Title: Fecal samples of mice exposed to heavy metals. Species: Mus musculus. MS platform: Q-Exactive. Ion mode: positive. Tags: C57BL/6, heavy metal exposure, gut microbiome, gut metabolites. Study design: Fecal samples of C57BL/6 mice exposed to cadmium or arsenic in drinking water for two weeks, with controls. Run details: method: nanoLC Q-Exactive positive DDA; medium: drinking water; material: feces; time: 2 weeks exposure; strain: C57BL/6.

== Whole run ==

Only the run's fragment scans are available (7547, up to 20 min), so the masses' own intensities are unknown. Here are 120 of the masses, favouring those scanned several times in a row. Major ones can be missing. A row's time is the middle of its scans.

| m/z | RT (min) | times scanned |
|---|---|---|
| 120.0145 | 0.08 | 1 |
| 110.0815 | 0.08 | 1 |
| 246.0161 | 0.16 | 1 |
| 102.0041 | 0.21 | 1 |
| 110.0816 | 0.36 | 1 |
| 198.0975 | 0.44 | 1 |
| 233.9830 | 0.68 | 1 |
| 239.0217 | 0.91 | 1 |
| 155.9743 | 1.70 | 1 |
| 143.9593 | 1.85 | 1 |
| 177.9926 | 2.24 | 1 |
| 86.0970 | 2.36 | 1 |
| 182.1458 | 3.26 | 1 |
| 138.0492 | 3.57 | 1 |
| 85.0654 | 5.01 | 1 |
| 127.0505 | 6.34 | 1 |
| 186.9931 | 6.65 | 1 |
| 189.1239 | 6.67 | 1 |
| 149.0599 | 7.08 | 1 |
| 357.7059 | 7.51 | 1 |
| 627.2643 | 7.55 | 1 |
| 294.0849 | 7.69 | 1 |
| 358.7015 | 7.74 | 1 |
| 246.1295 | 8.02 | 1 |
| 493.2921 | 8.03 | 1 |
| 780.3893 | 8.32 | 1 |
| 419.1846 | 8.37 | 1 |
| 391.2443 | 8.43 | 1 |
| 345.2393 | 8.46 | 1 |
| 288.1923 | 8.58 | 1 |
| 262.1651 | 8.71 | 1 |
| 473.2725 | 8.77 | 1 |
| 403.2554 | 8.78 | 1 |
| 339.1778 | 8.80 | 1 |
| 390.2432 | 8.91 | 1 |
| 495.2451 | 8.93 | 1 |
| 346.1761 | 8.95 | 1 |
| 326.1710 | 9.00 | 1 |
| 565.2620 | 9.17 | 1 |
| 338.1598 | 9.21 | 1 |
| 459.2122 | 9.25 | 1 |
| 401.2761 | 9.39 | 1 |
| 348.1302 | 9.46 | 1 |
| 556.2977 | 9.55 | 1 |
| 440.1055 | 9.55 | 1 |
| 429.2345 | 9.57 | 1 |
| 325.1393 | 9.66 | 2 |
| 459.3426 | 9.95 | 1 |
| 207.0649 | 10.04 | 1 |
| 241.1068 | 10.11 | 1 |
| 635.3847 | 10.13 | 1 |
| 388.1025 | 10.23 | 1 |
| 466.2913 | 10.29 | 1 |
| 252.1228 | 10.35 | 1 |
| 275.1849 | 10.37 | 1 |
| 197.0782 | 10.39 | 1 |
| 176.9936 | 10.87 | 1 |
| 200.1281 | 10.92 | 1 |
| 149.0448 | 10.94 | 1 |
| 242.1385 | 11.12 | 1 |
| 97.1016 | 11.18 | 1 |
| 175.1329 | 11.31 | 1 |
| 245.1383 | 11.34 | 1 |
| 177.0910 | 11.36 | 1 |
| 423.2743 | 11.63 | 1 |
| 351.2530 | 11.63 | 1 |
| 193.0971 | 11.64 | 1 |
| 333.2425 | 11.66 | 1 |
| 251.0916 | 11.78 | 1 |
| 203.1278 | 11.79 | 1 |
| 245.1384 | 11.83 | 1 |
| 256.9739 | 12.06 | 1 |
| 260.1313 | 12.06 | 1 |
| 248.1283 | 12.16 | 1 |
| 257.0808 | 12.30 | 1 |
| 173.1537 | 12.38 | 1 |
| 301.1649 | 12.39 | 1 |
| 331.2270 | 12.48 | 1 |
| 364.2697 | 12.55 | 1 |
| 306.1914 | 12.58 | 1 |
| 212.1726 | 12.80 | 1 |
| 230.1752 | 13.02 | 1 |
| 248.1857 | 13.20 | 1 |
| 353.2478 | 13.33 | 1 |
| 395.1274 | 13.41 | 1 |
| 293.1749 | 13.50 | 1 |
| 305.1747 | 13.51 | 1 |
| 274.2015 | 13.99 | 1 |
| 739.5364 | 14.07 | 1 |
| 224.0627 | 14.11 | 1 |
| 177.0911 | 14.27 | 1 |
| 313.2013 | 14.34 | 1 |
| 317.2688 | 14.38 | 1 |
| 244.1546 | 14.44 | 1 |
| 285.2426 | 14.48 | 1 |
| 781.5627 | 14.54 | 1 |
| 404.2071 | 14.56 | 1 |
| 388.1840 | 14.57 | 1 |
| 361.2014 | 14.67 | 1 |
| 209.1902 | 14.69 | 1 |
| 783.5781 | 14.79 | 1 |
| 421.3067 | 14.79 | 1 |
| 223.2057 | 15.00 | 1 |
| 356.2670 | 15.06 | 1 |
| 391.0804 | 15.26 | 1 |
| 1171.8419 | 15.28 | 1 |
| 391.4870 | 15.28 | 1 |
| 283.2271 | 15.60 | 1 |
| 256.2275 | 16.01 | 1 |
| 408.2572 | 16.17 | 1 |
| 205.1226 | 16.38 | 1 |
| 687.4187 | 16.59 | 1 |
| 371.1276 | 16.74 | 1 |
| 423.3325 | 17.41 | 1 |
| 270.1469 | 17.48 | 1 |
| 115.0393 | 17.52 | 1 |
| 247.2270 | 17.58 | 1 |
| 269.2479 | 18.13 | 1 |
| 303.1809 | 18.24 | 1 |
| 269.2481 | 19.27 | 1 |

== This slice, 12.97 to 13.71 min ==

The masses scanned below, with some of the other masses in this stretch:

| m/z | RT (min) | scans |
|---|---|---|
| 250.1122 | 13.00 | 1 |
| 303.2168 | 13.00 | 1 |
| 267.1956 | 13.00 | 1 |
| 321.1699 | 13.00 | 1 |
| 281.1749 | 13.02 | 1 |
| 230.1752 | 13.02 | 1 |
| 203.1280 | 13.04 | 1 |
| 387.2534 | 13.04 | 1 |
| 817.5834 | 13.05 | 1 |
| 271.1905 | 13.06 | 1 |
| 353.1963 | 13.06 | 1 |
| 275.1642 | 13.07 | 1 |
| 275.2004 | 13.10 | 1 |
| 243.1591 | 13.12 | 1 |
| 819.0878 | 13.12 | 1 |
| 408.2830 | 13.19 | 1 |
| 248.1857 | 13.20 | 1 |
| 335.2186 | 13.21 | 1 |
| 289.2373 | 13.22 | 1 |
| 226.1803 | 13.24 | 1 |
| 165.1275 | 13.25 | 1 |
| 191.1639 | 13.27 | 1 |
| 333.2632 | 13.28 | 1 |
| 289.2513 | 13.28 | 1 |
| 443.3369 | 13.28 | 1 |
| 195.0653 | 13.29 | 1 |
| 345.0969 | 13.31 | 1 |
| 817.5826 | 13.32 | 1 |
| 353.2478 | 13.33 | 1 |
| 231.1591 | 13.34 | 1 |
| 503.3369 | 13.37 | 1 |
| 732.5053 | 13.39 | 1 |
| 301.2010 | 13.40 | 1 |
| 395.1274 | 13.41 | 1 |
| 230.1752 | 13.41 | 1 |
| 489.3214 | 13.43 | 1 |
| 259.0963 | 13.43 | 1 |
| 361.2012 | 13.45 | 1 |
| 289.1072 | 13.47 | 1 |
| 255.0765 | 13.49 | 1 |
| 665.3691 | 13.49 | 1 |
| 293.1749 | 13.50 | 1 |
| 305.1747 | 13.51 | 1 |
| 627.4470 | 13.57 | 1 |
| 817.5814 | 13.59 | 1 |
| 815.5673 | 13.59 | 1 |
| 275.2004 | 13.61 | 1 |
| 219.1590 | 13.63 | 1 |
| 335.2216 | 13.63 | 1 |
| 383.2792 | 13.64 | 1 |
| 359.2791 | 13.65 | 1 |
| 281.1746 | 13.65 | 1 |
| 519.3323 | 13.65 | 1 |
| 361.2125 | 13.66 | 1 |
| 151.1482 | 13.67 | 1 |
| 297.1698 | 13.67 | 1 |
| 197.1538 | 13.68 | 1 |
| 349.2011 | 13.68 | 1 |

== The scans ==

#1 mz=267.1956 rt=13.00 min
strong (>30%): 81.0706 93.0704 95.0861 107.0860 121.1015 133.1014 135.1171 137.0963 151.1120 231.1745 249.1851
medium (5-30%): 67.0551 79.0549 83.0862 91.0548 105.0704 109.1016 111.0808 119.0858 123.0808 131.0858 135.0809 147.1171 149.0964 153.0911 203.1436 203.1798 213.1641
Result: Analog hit: FA 18:2;O3 | [M+H-2H2O]+ | delta -26.0157 | -C2H2. (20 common, 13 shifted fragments) Ion formula C16H27O3+. Treat the relationship as a lead only.
Peaks: 249.1851: C16H25O2+ loss of H2O | 231.1745: C16H23O+ loss of 2 H2O | 213.1641: C16H21+ loss of 3 H2O | 203.1798: C15H23+ loss of CH2O2 + H2O | 151.1120: C10H15O+ | 149.0964: C10H13O+ | 147.1171: C11H15+ | 137.0963: C9H13O+ | 135.1171: C10H15+ | 135.0809: C9H11O+ | 133.1014: C10H13+ | 131.0858: C10H11+ | 123.0808: C8H11O+ | 121.1015: C9H13+ | 119.0858: C9H11+ | 111.0808: C7H11O+ | 109.1016: C8H13+ | 107.0860: C8H11+ | 105.0704: C8H9+ | 95.0861: C7H11+ | 93.0704: C7H9+ | 91.0548: C7H7+ | 83.0862: C6H11+ | 81.0706: C6H9+ | 79.0549: C6H7+ | 67.0551: C5H7+

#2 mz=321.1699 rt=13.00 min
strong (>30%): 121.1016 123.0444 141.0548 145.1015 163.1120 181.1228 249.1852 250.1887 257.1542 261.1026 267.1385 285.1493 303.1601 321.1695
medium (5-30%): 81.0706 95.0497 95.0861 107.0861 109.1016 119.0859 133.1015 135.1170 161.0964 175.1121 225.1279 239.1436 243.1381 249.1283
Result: Ion C18H25O5+, likely [M+H]+ of C18H24O5; structure open. Estimated probability 0.92.
Chance of each structure for C18H24O5 [M+H]+: CC12CCC3C(CCC4(O)C(O)C(=O)C=CC34O)C1CCC2=O, p=0.04 | Tricycloalternarene L, CC(CCC(=O)O)C1=CCC2(C)OC3=C(CC12)C(=O)CCC3O, p=0.03 | Tricycloalternarene a, CC(CCC(=O)O)C1=CCC2(C)OC3=C(CC12)C(=O)C(O)CC3, p=0.03 | none of these, p=0.90
Peaks: 321.1695: precursor | 303.1601: C18H23O4+ loss of H2O | 285.1493: C18H21O3+ loss of 2 H2O | 267.1385: C18H19O2+ loss of 3 H2O | 257.1542: C17H21O2+ loss of CH2O2 + H2O | 249.1852: C16H25O2+ loss of C2O3 | 249.1283: C18H17O+ | 243.1381: C16H19O2+ loss of C2H6O3 | 239.1436: C17H19O+ | 225.1279: C16H17O+ | 181.1228: C11H17O2+ | 175.1121: C12H15O+ | 163.1120: C11H15O+ | 161.0964: C11H13O+ | 145.1015: C11H13+ | 141.0548: C7H9O3+ | 135.1170: C10H15+ | 133.1015: C10H13+ | 123.0444: C7H7O2+ | 121.1016: C9H13+ | 119.0859: C9H11+ | 109.1016: C8H13+ | 107.0861: C8H11+ | 95.0861: C7H11+ | 95.0497: C6H7O+ | 81.0706: C6H9+

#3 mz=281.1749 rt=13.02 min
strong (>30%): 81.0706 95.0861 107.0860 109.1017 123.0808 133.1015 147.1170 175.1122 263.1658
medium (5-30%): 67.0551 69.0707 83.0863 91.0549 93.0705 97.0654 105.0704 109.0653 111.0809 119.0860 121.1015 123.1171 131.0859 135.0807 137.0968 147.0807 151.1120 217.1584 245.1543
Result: Ion formula C16H25O4+; adduct and structure open. Estimated probability 1.00.
Peaks: 263.1658: C16H23O3+ loss of H2O | 245.1543: C16H21O2+ loss of 2 H2O | 175.1122: C12H15O+ | 151.1120: C10H15O+ | 147.1170: C11H15+ | 147.0807: C10H11O+ | 137.0968: C9H13O+ | 135.0807: C9H11O+ | 133.1015: C10H13+ | 131.0859: C10H11+ | 123.1171: C9H15+ | 123.0808: C8H11O+ | 121.1015: C9H13+ | 119.0860: C9H11+ | 111.0809: C7H11O+ | 109.1017: C8H13+ | 109.0653: C7H9O+ | 107.0860: C8H11+ | 105.0704: C8H9+ | 97.0654: C6H9O+ | 95.0861: C7H11+ | 93.0705: C7H9+ | 91.0549: C7H7+ | 83.0863: C6H11+ | 81.0706: C6H9+ | 69.0707: C5H9+ | 67.0551: C5H7+

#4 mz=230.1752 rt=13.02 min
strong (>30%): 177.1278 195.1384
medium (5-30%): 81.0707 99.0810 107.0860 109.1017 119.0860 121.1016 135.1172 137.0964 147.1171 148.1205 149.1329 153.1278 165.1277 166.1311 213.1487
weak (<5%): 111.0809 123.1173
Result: Ion C12H24NO3+, likely [M+NH4]+ of C12H20O3; structure open. Estimated probability 0.93.
Peaks: 213.1487: C12H21O3+ loss of NH3 | 195.1384: C12H19O2+ loss of H2O + NH3 | 177.1278: C12H17O+ loss of 2 H2O + NH3 | 165.1277: C11H17O+ | 153.1278: C10H17O+ loss of C2H7NO2 | 149.1329: C11H17+ | 147.1171: C11H15+ | 137.0964: C9H13O+ | 135.1172: C10H15+ | 123.1173: C9H15+ | 121.1016: C9H13+ | 119.0860: C9H11+ | 111.0809: C7H11O+ | 109.1017: C8H13+ | 107.0860: C8H11+ | 99.0810: C6H11O+ | 81.0707: C6H9+

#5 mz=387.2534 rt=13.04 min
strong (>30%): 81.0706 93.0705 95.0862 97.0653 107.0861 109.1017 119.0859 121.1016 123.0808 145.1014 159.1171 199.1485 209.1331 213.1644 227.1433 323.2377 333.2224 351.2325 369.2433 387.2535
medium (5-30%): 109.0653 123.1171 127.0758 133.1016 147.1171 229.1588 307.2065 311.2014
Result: Ion formula C24H35O4+; adduct and structure open. Estimated probability 1.00.
Peaks: 387.2535: precursor | 369.2433: C24H33O3+ loss of H2O | 351.2325: C24H31O2+ loss of 2 H2O | 333.2224: C24H29O+ loss of 3 H2O | 323.2377: C23H31O+ loss of CH2O2 + H2O | 311.2014: C21H27O2+ loss of C3H8O2 | 307.2065: C22H27O+ | 229.1588: C16H21O+ | 227.1433: C16H19O+ | 213.1644: C16H21+ | 209.1331: C16H17+ | 199.1485: C15H19+ | 159.1171: C12H15+ | 147.1171: C11H15+ | 145.1014: C11H13+ | 133.1016: C10H13+ | 127.0758: C7H11O2+ | 123.1171: C9H15+ | 123.0808: C8H11O+ | 121.1016: C9H13+ | 119.0859: C9H11+ | 109.1017: C8H13+ | 109.0653: C7H9O+ | 107.0861: C8H11+ | 97.0653: C6H9O+ | 95.0862: C7H11+ | 93.0705: C7H9+ | 81.0706: C6H9+

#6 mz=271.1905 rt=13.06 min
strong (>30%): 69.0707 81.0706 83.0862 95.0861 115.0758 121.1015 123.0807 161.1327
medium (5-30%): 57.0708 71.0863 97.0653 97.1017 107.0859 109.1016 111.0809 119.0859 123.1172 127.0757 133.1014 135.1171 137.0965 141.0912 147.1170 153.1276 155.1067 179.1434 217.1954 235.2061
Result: Ion C15H27O4+, likely [M+H]+ of C15H26O4; structure open. Estimated probability 0.75.
Peaks: 179.1434: C12H19O+ loss of C3H8O3 | 161.1327: C12H17+ | 155.1067: C9H15O2+ | 153.1276: C10H17O+ | 147.1170: C11H15+ | 141.0912: C8H13O2+ | 137.0965: C9H13O+ | 135.1171: C10H15+ | 133.1014: C10H13+ | 127.0757: C7H11O2+ | 123.1172: C9H15+ | 123.0807: C8H11O+ | 121.1015: C9H13+ | 119.0859: C9H11+ | 115.0758: C6H11O2+ | 111.0809: C7H11O+ | 109.1016: C8H13+ | 107.0859: C8H11+ | 97.1017: C7H13+ | 97.0653: C6H9O+ | 95.0861: C7H11+ | 83.0862: C6H11+ | 81.0706: C6H9+ | 71.0863: C5H11+ | 69.0707: C5H9+ | 57.0708: C4H9+

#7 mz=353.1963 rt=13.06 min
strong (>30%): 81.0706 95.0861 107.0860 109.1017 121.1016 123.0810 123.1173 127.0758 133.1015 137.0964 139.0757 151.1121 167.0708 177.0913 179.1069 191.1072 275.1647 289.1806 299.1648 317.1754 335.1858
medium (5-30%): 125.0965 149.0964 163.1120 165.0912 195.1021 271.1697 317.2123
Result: Ion formula C19H29O6+; adduct and structure open. Estimated probability 0.94.
Peaks: 335.1858: C19H27O5+ loss of H2O | 317.1754: C19H25O4+ loss of 2 H2O | 299.1648: C19H23O3+ loss of 3 H2O | 289.1806: C18H25O3+ loss of CH2O2 + H2O | 275.1647: C17H23O3+ loss of C2H6O3 | 271.1697: C18H23O2+ | 195.1021: C11H15O3+ | 191.1072: C12H15O2+ | 179.1069: C11H15O2+ | 177.0913: C11H13O2+ | 167.0708: C9H11O3+ | 165.0912: C10H13O2+ | 163.1120: C11H15O+ | 151.1121: C10H15O+ | 149.0964: C10H13O+ | 139.0757: C8H11O2+ | 137.0964: C9H13O+ | 133.1015: C10H13+ | 127.0758: C7H11O2+ | 125.0965: C8H13O+ | 123.1173: C9H15+ | 123.0810: C8H11O+ | 121.1016: C9H13+ | 109.1017: C8H13+ | 107.0860: C8H11+ | 95.0861: C7H11+ | 81.0706: C6H9+

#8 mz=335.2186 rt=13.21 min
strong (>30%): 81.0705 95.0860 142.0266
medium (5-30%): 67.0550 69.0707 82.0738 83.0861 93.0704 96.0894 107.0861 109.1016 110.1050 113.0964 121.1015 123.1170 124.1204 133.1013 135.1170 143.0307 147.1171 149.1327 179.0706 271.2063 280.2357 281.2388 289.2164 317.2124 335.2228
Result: Ion formula probably C18H32NaO4+. Another ion of the same compound would help confirm this. Estimated probability 0.66.
Peaks: 335.2228: precursor | 149.1327: C11H17+ | 147.1171: C11H15+ | 135.1170: C10H15+ | 133.1013: C10H13+ | 123.1170: C9H15+ | 121.1015: C9H13+ | 113.0964: C7H13O+ | 109.1016: C8H13+ | 107.0861: C8H11+ | 95.0860: C7H11+ | 93.0704: C7H9+ | 83.0861: C6H11+ | 81.0705: C6H9+ | 69.0707: C5H9+ | 67.0550: C5H7+

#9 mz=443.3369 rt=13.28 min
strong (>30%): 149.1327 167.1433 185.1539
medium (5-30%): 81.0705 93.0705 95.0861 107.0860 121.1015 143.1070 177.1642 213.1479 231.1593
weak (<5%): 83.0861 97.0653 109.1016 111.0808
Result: Ion formula probably C25H47O6+. Estimated probability 0.59.
Peaks: 231.1593: C12H23O4+ | 185.1539: C11H21O2+ | 177.1642: C13H21+ | 167.1433: C11H19O+ | 149.1327: C11H17+ | 143.1070: C8H15O2+ | 121.1015: C9H13+ | 111.0808: C7H11O+ | 109.1016: C8H13+ | 107.0860: C8H11+ | 97.0653: C6H9O+ | 95.0861: C7H11+ | 93.0705: C7H9+ | 83.0861: C6H11+ | 81.0705: C6H9+

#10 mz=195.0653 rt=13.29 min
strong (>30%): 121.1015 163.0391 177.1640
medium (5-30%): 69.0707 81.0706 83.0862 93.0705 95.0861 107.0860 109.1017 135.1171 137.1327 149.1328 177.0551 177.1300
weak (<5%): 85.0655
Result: Ion C10H11O4+, likely [M+H]+ of C10H10O4; structure open. Estimated probability 0.96.
Peaks: 177.0551: C10H9O3+ loss of H2O | 163.0391: C9H7O3+ loss of CH4O | 107.0860: C8H11+ loss of C2O4 | 95.0861: C7H11+ loss of C3O4 | 93.0705: C7H9+ | 81.0706: C6H9+

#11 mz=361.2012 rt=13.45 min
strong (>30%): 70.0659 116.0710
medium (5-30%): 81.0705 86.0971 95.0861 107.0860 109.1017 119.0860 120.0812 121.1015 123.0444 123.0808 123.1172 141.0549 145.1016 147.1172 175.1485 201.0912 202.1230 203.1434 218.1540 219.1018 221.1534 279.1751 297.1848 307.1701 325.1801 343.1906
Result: Mass differences fit 2 H2O to 325.1801, 3 H2O to 307.1701. Low-mass fragments fit 147.1172 C11H15+, 145.1016 C11H13+, 123.1172 C9H15+, 123.0808 C8H11O+, 123.0444 C7H7O2+, 121.1015 C9H13+, 120.0812 C8H10N+, 119.0860 C9H11+, 116.0710 C5H10NO2+, 109.1017 C8H13+, 107.0860 C8H11+, 95.0861 C7H11+, 86.0971 C5H12N+, 81.0705 C6H9+, 70.0659 C4H8N+. Possible markers: 120.0812 (phenylalanine immonium), 86.0971 (leucine or isoleucine immonium), 70.0659 (proline immonium).

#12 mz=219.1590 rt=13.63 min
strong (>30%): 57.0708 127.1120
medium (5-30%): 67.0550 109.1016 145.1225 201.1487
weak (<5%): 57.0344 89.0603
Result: [M+H]+ of MG 8:0, C11H22O4; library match, given at the level the spectrum supports.
Peaks: 201.1487: C11H21O3+ loss of H2O | 145.1225: C8H17O2+ loss of C3H6O2 | 127.1120: C8H15O+ loss of C3H8O3 | 109.1016: C8H13+ | 89.0603: C4H9O2+ | 67.0550: C5H7+ | 57.0708: C4H9+ | 57.0344: C3H5O+

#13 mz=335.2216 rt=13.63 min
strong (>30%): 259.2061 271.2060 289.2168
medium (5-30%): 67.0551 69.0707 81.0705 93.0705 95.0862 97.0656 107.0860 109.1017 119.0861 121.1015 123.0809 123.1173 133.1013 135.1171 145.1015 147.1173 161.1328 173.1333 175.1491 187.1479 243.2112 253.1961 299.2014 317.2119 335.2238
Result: Ion formula C20H31O4+; adduct and structure open. Estimated probability 1.00.
Peaks: 335.2238: precursor | 317.2119: C20H29O3+ loss of H2O | 299.2014: C20H27O2+ loss of 2 H2O | 289.2168: C19H29O2+ loss of CH2O2 | 271.2060: C19H27O+ loss of CH2O2 + H2O | 259.2061: C18H27O+ loss of C2H4O3 | 253.1961: C19H25+ | 243.2112: C18H27+ loss of C2H4O4 | 187.1479: C14H19+ | 175.1491: C13H19+ | 173.1333: C13H17+ | 161.1328: C12H17+ | 147.1173: C11H15+ | 145.1015: C11H13+ | 135.1171: C10H15+ | 133.1013: C10H13+ | 123.1173: C9H15+ | 123.0809: C8H11O+ | 121.1015: C9H13+ | 119.0861: C9H11+ | 109.1017: C8H13+ | 107.0860: C8H11+ | 97.0656: C6H9O+ | 95.0862: C7H11+ | 93.0705: C7H9+ | 81.0705: C6H9+ | 69.0707: C5H9+ | 67.0551: C5H7+

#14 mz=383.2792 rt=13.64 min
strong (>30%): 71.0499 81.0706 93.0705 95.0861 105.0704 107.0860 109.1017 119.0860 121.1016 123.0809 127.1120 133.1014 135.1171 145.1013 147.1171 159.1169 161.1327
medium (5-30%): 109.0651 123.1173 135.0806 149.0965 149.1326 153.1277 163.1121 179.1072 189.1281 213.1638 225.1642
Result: Ion C22H39O5+, likely [M+H]+ of C22H38O5; structure open. Estimated probability 0.94.
Peaks: 189.1281: C13H17O+ | 179.1072: C11H15O2+ | 163.1121: C11H15O+ | 161.1327: C12H17+ | 159.1169: C12H15+ | 153.1277: C10H17O+ | 149.1326: C11H17+ | 149.0965: C10H13O+ | 147.1171: C11H15+ | 145.1013: C11H13+ | 135.1171: C10H15+ | 135.0806: C9H11O+ | 133.1014: C10H13+ | 127.1120: C8H15O+ | 123.1173: C9H15+ | 123.0809: C8H11O+ | 121.1016: C9H13+ | 119.0860: C9H11+ | 109.1017: C8H13+ | 109.0651: C7H9O+ | 107.0860: C8H11+ | 105.0704: C8H9+ | 95.0861: C7H11+ | 93.0705: C7H9+ | 81.0706: C6H9+ | 71.0499: C4H7O+

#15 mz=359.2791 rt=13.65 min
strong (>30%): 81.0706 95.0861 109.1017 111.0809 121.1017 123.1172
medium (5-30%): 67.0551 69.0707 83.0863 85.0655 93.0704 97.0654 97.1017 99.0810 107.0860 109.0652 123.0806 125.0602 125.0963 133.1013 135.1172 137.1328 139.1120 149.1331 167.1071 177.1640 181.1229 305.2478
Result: Level 3: related to FA 18:1;O2, with +C2H4O (+44.0262 Da). (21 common, 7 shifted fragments) That gives C20H38O5 ([M+H]+). The scaffold is a hypothesis.
Peaks: 305.2478: C20H33O2+ loss of 3 H2O | 149.1331: C11H17+ | 139.1120: C9H15O+ | 137.1328: C10H17+ | 135.1172: C10H15+ | 125.0963: C8H13O+ | 123.1172: C9H15+ | 123.0806: C8H11O+ | 121.1017: C9H13+ | 111.0809: C7H11O+ | 109.1017: C8H13+ | 107.0860: C8H11+ | 99.0810: C6H11O+ | 97.1017: C7H13+ | 97.0654: C6H9O+ | 95.0861: C7H11+ | 93.0704: C7H9+ | 85.0655: C5H9O+ | 83.0863: C6H11+ | 81.0706: C6H9+ | 69.0707: C5H9+ | 67.0551: C5H7+

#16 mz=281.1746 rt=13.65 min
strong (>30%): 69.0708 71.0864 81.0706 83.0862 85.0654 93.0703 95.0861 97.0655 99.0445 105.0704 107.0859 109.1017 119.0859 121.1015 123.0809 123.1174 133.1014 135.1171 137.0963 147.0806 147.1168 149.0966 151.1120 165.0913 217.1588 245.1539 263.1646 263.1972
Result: Ion formula probably C16H25O4+. Estimated probability 0.78.
Peaks: 263.1646: C16H23O3+ loss of H2O | 245.1539: C16H21O2+ loss of 2 H2O | 217.1588: C15H21O+ loss of CH2O2 + H2O | 165.0913: C10H13O2+ | 151.1120: C10H15O+ | 149.0966: C10H13O+ | 147.1168: C11H15+ | 147.0806: C10H11O+ | 137.0963: C9H13O+ | 135.1171: C10H15+ | 133.1014: C10H13+ | 123.1174: C9H15+ | 123.0809: C8H11O+ | 121.1015: C9H13+ | 119.0859: C9H11+ | 109.1017: C8H13+ | 107.0859: C8H11+ | 105.0704: C8H9+ | 99.0445: C5H7O2+ | 97.0655: C6H9O+ | 95.0861: C7H11+ | 93.0703: C7H9+ | 85.0654: C5H9O+ | 83.0862: C6H11+ | 81.0706: C6H9+ | 71.0864: C5H11+ | 69.0708: C5H9+

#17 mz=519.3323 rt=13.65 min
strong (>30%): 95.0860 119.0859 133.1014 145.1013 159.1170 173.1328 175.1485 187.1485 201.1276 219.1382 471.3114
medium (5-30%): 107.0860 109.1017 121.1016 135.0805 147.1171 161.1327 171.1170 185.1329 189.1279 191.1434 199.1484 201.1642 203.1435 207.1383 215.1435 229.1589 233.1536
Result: Ion C30H47O7+, likely [M+H]+ of C30H46O7; structure open. Estimated probability 0.95.
Peaks: 471.3114: C29H43O5+ loss of CH4O2 | 233.1536: C15H21O2+ | 229.1589: C16H21O+ | 219.1382: C14H19O2+ | 215.1435: C15H19O+ | 207.1383: C13H19O2+ | 203.1435: C14H19O+ | 201.1642: C15H21+ | 201.1276: C14H17O+ | 199.1484: C15H19+ | 191.1434: C13H19O+ | 189.1279: C13H17O+ | 187.1485: C14H19+ | 185.1329: C14H17+ | 175.1485: C13H19+ | 173.1328: C13H17+ | 171.1170: C13H15+ | 161.1327: C12H17+ | 159.1170: C12H15+ | 147.1171: C11H15+ | 145.1013: C11H13+ | 135.0805: C9H11O+ | 133.1014: C10H13+ | 121.1016: C9H13+ | 119.0859: C9H11+ | 109.1017: C8H13+ | 107.0860: C8H11+ | 95.0860: C7H11+

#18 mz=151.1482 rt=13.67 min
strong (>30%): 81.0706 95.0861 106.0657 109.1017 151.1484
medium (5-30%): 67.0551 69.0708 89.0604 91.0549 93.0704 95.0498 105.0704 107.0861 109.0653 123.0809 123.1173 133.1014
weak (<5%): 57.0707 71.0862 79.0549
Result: Ion formula C11H19+; adduct and structure open. Estimated probability 1.00.
Peaks: 151.1484: precursor | 123.1173: C9H15+ loss of C2H4 | 109.1017: C8H13+ loss of C3H6 | 107.0861: C8H11+ loss of C3H8 | 95.0861: C7H11+ loss of C4H8 | 93.0704: C7H9+ loss of C4H10 | 81.0706: C6H9+ loss of C5H10 | 79.0549: C6H7+ loss of C5H12 | 71.0862: C5H11+ loss of C6H8 | 69.0708: C5H9+ loss of C6H10 | 67.0551: C5H7+ loss of C6H12 | 57.0707: C4H9+ loss of C7H10

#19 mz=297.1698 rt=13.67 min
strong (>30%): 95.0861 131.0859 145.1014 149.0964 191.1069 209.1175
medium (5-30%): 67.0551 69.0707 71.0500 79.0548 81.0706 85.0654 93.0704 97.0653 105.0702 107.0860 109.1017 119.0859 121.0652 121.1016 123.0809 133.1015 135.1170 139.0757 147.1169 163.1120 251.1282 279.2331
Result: Ion formula C16H25O5+; adduct and structure open. Estimated probability 0.99.
Peaks: 251.1282: C14H19O4+ loss of C2H6O | 209.1175: C12H17O3+ loss of C4H8O2 | 191.1069: C12H15O2+ | 163.1120: C11H15O+ | 149.0964: C10H13O+ | 147.1169: C11H15+ | 145.1014: C11H13+ | 139.0757: C8H11O2+ | 135.1170: C10H15+ | 133.1015: C10H13+ | 131.0859: C10H11+ | 123.0809: C8H11O+ | 121.1016: C9H13+ | 121.0652: C8H9O+ | 119.0859: C9H11+ | 109.1017: C8H13+ | 107.0860: C8H11+ | 105.0702: C8H9+ | 97.0653: C6H9O+ | 95.0861: C7H11+ | 93.0704: C7H9+ | 85.0654: C5H9O+ | 81.0706: C6H9+ | 79.0548: C6H7+ | 71.0500: C4H7O+ | 69.0707: C5H9+ | 67.0551: C5H7+

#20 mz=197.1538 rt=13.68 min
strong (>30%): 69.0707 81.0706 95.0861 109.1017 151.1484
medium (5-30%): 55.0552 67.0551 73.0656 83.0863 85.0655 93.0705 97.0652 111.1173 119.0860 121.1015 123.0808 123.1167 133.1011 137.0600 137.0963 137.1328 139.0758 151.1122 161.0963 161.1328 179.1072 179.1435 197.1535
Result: Ion formula C12H21O2+; adduct and structure open. Estimated probability 1.00.
Peaks: 197.1535: precursor | 179.1435: C12H19O+ loss of H2O | 161.1328: C12H17+ loss of 2 H2O | 151.1484: C11H19+ loss of CH2O2 | 151.1122: C10H15O+ loss of C2H6O | 139.0758: C8H11O2+ loss of C4H10 | 137.1328: C10H17+ loss of C2H4O2 | 137.0963: C9H13O+ loss of C3H8O | 133.1011: C10H13+ | 123.1167: C9H15+ loss of C3H6O2 | 123.0808: C8H11O+ loss of C4H10O | 121.1015: C9H13+ loss of C3H8O2 | 119.0860: C9H11+ | 111.1173: C8H15+ loss of C4H6O2 | 109.1017: C8H13+ loss of C4H8O2 | 97.0652: C6H9O+ | 95.0861: C7H11+ | 93.0705: C7H9+ | 85.0655: C5H9O+ | 83.0863: C6H11+ | 81.0706: C6H9+ | 73.0656: C4H9O+ | 69.0707: C5H9+ | 67.0551: C5H7+ | 55.0552: C4H7+

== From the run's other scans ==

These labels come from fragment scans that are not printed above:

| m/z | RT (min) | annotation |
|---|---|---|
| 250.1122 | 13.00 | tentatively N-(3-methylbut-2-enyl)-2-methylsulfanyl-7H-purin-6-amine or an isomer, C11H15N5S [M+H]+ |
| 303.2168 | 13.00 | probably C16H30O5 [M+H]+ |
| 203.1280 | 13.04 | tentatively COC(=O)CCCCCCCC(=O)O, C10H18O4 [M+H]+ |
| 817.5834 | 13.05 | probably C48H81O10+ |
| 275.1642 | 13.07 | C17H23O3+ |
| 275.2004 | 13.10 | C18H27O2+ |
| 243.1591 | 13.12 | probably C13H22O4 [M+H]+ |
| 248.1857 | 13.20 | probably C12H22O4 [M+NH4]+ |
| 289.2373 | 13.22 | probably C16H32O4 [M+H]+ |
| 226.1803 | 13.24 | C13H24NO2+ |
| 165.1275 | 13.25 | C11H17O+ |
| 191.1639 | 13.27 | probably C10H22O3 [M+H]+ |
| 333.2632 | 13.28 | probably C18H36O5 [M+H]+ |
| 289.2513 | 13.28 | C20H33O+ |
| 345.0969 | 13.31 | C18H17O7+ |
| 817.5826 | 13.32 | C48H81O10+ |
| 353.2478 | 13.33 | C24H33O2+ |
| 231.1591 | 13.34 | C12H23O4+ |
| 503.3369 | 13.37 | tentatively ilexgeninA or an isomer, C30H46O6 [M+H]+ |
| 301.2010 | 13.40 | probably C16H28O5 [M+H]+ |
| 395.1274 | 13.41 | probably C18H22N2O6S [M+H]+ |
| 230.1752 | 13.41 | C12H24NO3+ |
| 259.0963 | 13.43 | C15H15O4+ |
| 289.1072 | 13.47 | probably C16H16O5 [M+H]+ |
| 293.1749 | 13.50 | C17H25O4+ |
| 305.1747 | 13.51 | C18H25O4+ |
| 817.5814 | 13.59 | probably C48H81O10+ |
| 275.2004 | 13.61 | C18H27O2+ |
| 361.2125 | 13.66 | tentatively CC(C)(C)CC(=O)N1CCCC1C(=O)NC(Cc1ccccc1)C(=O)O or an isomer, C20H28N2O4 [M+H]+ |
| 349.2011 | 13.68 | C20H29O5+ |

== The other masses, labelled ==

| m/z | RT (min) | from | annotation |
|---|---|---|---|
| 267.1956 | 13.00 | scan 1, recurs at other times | C16H27O3+ (perhaps background, or a peak's tail) |
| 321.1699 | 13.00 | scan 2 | probably C18H24O5 [M+H]+ |
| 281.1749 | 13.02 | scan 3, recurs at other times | C16H25O4+ (perhaps background, or a peak's tail) |
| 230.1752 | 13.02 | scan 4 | probably C12H20O3 [M+NH4]+ |
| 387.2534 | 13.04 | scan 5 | C24H35O4+ |
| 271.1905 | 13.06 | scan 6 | probably C15H26O4 [M+H]+ |
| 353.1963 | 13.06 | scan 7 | C19H29O6+ |
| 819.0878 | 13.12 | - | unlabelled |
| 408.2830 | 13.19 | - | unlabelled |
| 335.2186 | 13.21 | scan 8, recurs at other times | tentatively C18H32NaO4+ (perhaps background, or a peak's tail) |
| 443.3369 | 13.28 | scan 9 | tentatively C25H47O6+ |
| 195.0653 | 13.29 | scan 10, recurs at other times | probably C10H10O4 [M+H]+ (perhaps background, or a peak's tail) |
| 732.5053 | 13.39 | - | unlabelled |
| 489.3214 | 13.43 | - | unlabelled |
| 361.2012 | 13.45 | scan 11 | unlabelled |
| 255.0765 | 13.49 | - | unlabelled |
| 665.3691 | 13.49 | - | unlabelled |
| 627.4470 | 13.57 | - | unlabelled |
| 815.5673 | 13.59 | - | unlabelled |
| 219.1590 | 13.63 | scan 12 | putatively MG 8:0, C11H22O4 [M+H]+ |
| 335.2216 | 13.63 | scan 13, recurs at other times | C20H31O4+ (perhaps background, or a peak's tail) |
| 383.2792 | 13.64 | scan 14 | probably C22H38O5 [M+H]+ |
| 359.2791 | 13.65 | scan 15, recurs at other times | probably C20H38O5 [M+H]+ (perhaps background, or a peak's tail) |
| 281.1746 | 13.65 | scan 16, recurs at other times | tentatively C16H25O4+ (perhaps background, or a peak's tail) |
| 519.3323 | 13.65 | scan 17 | probably C30H46O7 [M+H]+ |
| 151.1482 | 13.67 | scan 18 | C11H19+ |
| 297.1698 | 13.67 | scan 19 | C16H25O5+ |
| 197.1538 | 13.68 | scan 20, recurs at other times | C12H21O2+ (perhaps background, or a peak's tail) |